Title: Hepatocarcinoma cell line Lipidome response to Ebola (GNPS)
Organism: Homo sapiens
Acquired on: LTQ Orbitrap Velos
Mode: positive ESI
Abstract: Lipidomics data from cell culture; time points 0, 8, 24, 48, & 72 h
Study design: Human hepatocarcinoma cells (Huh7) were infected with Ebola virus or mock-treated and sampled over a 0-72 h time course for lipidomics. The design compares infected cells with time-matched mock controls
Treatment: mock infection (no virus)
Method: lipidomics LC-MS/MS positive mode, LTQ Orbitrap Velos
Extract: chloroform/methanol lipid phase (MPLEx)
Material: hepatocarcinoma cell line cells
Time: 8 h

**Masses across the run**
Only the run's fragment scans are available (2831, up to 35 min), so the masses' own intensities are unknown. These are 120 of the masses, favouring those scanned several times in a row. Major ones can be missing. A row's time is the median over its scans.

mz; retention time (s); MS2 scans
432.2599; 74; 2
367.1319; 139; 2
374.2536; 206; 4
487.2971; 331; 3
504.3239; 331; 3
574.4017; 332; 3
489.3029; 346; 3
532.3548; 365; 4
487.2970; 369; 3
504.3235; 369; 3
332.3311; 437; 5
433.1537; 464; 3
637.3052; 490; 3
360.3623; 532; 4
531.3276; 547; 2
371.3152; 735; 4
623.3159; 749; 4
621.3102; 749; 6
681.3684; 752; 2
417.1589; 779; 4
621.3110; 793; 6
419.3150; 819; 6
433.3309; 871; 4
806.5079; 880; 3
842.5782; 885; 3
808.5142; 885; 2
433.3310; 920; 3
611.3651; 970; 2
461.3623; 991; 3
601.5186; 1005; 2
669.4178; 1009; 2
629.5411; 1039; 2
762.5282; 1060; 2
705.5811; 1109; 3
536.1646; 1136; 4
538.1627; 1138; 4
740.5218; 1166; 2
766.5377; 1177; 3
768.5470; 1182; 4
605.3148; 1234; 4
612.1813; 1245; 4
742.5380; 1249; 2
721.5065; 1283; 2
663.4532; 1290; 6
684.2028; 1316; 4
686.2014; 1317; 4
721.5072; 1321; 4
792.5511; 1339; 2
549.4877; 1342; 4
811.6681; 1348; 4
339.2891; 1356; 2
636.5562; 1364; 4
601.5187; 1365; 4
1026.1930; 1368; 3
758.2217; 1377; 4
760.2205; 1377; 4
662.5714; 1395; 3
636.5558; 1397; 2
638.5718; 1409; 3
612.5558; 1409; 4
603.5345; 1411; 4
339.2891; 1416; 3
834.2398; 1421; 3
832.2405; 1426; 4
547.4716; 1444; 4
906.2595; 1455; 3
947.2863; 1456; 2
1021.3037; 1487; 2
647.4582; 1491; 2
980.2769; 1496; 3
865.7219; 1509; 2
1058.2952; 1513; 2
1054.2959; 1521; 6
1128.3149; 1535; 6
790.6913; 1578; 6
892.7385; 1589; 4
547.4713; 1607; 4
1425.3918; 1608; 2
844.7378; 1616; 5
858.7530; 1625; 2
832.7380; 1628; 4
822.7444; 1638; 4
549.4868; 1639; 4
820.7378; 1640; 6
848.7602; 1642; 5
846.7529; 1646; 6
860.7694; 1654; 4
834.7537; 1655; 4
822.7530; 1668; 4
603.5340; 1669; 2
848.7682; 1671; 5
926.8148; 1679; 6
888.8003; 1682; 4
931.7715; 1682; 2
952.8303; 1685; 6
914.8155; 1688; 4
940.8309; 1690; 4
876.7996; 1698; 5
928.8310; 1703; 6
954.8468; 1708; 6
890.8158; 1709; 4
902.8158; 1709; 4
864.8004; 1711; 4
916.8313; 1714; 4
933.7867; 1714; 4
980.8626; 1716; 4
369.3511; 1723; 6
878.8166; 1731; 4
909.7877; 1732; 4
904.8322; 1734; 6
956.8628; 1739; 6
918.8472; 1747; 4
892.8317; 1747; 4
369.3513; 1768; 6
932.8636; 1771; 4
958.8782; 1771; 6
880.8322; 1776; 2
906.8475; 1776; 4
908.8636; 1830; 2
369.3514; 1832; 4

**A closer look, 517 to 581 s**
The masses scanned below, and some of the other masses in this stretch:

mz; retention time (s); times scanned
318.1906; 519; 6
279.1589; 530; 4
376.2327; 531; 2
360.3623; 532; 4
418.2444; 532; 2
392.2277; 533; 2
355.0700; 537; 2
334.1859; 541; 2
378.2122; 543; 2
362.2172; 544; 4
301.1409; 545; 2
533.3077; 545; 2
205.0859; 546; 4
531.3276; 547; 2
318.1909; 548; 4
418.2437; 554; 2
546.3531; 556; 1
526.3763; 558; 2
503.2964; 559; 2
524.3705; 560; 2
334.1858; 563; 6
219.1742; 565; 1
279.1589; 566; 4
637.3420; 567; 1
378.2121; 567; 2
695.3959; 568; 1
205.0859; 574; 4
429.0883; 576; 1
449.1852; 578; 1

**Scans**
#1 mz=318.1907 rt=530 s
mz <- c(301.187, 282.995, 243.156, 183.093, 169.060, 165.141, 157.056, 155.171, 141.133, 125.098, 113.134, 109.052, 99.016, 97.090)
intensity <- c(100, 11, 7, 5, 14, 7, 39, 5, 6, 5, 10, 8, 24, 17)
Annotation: Ion formula C15H28NO6+; adduct and structure open. A better scan would help confirm this.

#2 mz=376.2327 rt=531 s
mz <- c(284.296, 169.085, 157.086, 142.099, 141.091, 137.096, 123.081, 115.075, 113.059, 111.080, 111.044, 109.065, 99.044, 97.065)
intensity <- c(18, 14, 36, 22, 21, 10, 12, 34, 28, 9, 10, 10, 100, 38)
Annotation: Candidate ion formulas, none certain: C18H34NO7+ 0.73. Assuming C18H34NO7+: peaks explained: 157.086 C8H13O3+, 141.091 C8H13O2+, 115.075 C6H11O2+, 113.059 C6H9O2+, 99.044 C5H7O2+, 97.065 C6H9O+.

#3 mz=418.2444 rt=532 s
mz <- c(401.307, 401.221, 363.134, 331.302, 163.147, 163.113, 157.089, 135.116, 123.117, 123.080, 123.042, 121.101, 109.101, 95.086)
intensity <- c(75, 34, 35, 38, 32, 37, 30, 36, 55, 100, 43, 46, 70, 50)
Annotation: Tentative composition C20H36NO8+. A better scan would help confirm this.

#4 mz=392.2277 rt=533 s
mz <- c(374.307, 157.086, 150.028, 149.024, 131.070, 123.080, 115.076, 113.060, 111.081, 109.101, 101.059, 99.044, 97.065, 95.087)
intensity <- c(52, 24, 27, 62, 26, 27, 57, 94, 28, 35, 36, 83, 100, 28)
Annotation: Tentative composition C18H34NO8+. A better scan would help confirm this. (p = 0.73)

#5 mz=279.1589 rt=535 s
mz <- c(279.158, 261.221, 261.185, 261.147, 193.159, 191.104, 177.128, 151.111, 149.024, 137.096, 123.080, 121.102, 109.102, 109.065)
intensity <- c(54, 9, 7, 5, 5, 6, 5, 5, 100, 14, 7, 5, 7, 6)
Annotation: Assigned product ions: 149.024 C8H5O3+, 137.096 C9H13O+, 123.080 C8H11O+. C16H23O4+; most likely C16H22O4 as [M+H]+. No structure assigned. (p = 1.00) Likely class: Benzene and substituted derivatives.

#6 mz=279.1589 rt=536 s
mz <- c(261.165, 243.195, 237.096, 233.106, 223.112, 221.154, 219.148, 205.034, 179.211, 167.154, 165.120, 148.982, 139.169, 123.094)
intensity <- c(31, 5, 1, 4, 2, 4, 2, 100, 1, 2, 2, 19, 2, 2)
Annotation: Ion formula C16H23O4+; adduct and structure open. A better scan would help confirm this. Some main peaks are unassigned, so the spectrum may be mixed.

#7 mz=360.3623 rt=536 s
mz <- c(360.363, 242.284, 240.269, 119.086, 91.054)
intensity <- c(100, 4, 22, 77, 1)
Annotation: Assigned product ions: 240.269 C16H34N+, 119.086 C9H11+. [M]+ of C25H46N; a weak lead is (4-ethylphenyl)methyl-dimethyl-tetradecylazanium, CCCCCCCCCCCCCC[N+](C)(C)Cc1ccc(CC)cc1 or something close to it. (p = 0.62) Likely class: Benzene and substituted derivatives.

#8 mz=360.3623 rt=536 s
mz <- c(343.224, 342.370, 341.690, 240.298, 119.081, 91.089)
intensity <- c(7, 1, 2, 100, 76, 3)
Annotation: Tentative composition C25H46N+. Some main peaks are unassigned, so the spectrum may be mixed.

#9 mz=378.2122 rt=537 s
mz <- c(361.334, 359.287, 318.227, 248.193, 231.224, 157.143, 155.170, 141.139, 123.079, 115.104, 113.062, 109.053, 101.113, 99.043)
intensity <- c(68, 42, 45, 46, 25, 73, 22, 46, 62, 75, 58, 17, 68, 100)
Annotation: Small ions: 141.139 C8H17N2+.

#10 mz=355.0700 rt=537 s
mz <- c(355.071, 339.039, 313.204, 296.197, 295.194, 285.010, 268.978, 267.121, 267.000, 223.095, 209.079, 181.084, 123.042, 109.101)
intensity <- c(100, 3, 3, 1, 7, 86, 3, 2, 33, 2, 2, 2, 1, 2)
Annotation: Likely siloxane background ion. (p = 0.95)

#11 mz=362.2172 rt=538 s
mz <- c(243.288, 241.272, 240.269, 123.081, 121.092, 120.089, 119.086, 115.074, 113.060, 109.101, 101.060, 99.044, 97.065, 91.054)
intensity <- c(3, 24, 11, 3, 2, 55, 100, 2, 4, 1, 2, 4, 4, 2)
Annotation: Tentative composition C17H32NO7+. The call may need more than this one scan. (p = 0.59)

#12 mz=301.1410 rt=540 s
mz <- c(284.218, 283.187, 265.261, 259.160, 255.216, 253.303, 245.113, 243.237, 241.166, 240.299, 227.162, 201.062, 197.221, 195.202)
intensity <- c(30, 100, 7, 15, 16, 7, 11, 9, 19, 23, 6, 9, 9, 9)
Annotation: Ion formula C16H22NaO4+; adduct and structure open. This ion alone may not settle the call. Some main peaks are unassigned, so the spectrum may be mixed.

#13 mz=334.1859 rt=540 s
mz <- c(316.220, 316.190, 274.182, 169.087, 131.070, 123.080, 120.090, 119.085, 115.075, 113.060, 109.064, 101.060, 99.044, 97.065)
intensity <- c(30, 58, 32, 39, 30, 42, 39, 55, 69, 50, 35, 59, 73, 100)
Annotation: C15H28NO7+; most likely C15H24O7 as [M+NH4]+. No structure assigned. A better scan would help confirm this. (p = 0.73)

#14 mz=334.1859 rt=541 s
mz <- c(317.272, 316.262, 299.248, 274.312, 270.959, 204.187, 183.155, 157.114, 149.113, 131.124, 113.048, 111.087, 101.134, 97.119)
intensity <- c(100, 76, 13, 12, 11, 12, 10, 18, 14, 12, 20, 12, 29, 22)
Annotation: Ion formula C15H28NO7+; adduct and structure open. A better scan would help confirm this. Some main peaks are unassigned, so the spectrum may be mixed.

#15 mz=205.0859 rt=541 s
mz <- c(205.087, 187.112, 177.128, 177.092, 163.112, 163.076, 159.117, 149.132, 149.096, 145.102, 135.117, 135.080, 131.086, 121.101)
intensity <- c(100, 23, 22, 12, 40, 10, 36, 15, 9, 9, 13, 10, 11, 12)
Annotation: Tentative composition C12H13O3+. A better scan would help confirm this.

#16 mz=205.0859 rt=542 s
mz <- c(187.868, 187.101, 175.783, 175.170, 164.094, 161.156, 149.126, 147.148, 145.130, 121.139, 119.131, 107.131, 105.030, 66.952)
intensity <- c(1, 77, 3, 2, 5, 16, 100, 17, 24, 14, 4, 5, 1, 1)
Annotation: Tentative composition C12H13O3+. A better scan would help confirm this. Some main peaks are unassigned, so the spectrum may be mixed.

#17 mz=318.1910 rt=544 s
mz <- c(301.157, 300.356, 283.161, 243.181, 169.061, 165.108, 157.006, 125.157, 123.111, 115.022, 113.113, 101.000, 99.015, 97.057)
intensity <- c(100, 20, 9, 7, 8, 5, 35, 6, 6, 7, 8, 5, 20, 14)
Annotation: Ion formula C15H28NO6+; adduct and structure open. A better scan would help confirm this. Some main peaks are unassigned, so the spectrum may be mixed.

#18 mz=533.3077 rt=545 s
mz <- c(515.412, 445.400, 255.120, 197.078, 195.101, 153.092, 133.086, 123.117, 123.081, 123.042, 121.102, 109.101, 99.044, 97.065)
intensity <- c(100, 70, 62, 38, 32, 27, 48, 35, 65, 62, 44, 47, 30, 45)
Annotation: Small ions: 133.086 C6H13O3+, 123.081 C8H11O+, 121.102 C9H13+, 109.101 C8H13+, 97.065 C6H9O+. Commonly read as 133.086 (polyethylene glycol unit), though other structures fit.

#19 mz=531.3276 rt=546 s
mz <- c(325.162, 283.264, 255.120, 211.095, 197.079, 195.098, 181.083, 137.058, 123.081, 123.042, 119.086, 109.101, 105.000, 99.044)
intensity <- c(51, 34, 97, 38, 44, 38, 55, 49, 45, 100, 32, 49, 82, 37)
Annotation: Small ions: 123.081 C8H11O+, 119.086 C9H11+, 109.101 C8H13+, 99.044 C5H7O2+.

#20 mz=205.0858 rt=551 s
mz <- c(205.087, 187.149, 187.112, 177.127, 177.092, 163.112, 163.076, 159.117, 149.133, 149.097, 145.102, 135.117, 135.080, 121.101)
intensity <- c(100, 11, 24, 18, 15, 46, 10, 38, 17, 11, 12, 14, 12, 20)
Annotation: Tentative composition C12H13O3+. A better scan would help confirm this.

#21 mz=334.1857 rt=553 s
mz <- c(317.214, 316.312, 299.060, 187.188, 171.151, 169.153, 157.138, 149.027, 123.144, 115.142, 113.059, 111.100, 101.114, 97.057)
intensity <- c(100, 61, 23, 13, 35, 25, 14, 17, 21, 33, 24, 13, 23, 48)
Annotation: Ion formula C15H28NO7+; adduct and structure open. A better scan would help confirm this. Some main peaks are unassigned, so the spectrum may be mixed.

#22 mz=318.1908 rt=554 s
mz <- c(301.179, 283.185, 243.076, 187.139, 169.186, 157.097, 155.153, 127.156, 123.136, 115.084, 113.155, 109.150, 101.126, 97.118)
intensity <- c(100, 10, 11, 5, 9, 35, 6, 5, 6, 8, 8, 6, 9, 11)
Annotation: Ion formula C15H28NO6+; adduct and structure open. A better scan would help confirm this. Some main peaks are unassigned, so the spectrum may be mixed.

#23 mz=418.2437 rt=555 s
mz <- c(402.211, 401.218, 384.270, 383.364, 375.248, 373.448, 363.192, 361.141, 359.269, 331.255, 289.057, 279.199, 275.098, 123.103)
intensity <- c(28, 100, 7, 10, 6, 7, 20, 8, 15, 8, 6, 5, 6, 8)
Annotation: Tentative composition C20H36NO8+. A better scan would help confirm this. (p = 0.72)

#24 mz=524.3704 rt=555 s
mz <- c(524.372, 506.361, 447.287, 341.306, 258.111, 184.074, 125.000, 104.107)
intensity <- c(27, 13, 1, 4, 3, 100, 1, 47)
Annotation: Assigned product ions: 184.074 C5H15NO4P+, 104.107 C5H14NO+. lysophosphatidylcholine; LPC 18:0; C26H54NO7P; [M+H]+. The spectrum gives chain length, not branching or attachment site.

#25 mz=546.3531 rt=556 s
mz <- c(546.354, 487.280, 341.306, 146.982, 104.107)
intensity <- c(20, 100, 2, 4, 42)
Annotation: Comes out with scan 24, and the two masses fit one molecule, C26H54NO7P, as [M+H]+ there and [M+Na]+ here. Assigned ions: 487.280 C23H45NaO7P+, 104.107 C5H14NO+. Likely the lipid LPC 18:0 (C26H54NO7P, [M+Na]+). (p = 0.70)

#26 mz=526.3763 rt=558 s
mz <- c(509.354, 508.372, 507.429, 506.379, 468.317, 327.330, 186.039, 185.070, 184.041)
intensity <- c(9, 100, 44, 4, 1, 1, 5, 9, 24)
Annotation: Tentative composition C26H55NO7P+. What was isolated is the M+2 isotope of that ion.

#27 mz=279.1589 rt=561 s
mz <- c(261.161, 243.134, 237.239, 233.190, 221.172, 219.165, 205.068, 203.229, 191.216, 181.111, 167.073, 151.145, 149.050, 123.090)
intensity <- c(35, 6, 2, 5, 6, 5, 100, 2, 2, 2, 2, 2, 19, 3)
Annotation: Ion formula C16H23O4+; adduct and structure open. A better scan would help confirm this. Some main peaks are unassigned, so the spectrum may be mixed.

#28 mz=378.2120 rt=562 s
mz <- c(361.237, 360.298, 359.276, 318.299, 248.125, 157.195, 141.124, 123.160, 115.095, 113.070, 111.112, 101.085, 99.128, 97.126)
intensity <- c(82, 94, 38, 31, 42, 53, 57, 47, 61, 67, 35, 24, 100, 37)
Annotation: Small ions: 157.195 C11H25+.

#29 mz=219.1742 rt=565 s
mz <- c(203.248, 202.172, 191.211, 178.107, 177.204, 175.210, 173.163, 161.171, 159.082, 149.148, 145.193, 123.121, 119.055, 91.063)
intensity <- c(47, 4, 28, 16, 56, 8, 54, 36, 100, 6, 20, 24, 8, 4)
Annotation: Tentative composition C15H23O+. A better scan would help confirm this. Some main peaks are unassigned, so the spectrum may be mixed.

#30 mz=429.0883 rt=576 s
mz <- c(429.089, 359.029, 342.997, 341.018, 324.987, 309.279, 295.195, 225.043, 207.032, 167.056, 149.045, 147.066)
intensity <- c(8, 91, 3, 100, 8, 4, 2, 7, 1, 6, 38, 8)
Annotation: Likely siloxane background ion. (p = 0.95)

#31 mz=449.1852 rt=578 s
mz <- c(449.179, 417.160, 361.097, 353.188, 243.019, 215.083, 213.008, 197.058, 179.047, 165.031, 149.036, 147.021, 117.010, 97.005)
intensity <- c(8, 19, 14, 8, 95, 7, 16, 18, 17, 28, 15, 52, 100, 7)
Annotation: Assigned ions: 417.160 C19H31O6P2+, 243.019 C6H13O6P2+, 213.008 C5H11O5P2+, 179.047 C6H12O4P+, 165.031 C5H10O4P+, 147.021 C5H8O3P+. Tentative composition C20H35O7P2+. (p = 0.58)

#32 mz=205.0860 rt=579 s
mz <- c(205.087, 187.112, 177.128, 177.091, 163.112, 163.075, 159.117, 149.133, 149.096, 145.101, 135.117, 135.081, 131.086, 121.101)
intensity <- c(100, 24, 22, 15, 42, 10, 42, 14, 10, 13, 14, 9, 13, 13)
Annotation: Tentative composition C12H13O3+. A better scan would help confirm this.

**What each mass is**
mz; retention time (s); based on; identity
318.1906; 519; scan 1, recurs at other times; probably C15H28NO6+ (perhaps background, or a peak's tail)
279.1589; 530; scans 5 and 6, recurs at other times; probably C16H22O4 [M+H]+ (perhaps background, or a peak's tail)
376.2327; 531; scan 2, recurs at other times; no label (perhaps background, or a peak's tail)
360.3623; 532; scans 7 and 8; tentatively (4-ethylphenyl)methyl-dimethyl-tetradecylazanium or an isomer, C25H46N [M]+, usually a lab contaminant
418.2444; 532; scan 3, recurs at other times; tentatively C20H36NO8+ (perhaps background, or a peak's tail)
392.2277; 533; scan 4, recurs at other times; tentatively C18H34NO8+ (perhaps background, or a peak's tail)
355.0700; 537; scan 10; probably a siloxane background ion
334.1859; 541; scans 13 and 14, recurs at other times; probably C15H24O7 [M+NH4]+ (perhaps background, or a peak's tail)
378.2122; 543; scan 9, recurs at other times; no label (perhaps background, or a peak's tail)
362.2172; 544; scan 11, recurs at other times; tentatively C17H32NO7+ (perhaps background, or a peak's tail)
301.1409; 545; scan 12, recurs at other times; probably C16H22NaO4+ (the spectrum may be mixed) (perhaps background, or a peak's tail)
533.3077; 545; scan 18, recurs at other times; no label (perhaps background, or a peak's tail)
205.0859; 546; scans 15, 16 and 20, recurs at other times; tentatively C12H13O3+ (perhaps background, or a peak's tail)
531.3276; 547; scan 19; no label
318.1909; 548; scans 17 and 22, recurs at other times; probably C15H28NO6+ (the spectrum may be mixed) (perhaps background, or a peak's tail)
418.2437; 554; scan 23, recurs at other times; tentatively C20H36NO8+ (perhaps background, or a peak's tail)
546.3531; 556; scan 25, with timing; probably [M+Na]+ of the molecule that gives 524.3705 (LPC 18:0)
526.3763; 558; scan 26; perhaps an isotope peak of C26H55NO7P+
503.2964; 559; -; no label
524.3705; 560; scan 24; LPC 18:0, C26H54NO7P [M+H]+
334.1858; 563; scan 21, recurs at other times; probably C15H28NO7+ (the spectrum may be mixed) (perhaps background, or a peak's tail)
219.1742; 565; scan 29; tentatively C15H23O+ (the spectrum may be mixed)
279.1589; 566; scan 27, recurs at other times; probably C16H23O4+ (the spectrum may be mixed) (perhaps background, or a peak's tail)
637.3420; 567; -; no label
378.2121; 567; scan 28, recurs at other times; no label (perhaps background, or a peak's tail)
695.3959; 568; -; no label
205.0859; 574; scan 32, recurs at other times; tentatively C12H13O3+ (perhaps background, or a peak's tail)
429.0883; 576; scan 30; probably a siloxane background ion
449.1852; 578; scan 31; tentatively C20H35O7P2+

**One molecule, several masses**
- At 560 s, 2 masses probably come from one molecule, LPC 18:0 (C26H54NO7P): 524.3705 [M+H]+ and 546.3531 [M+Na]+.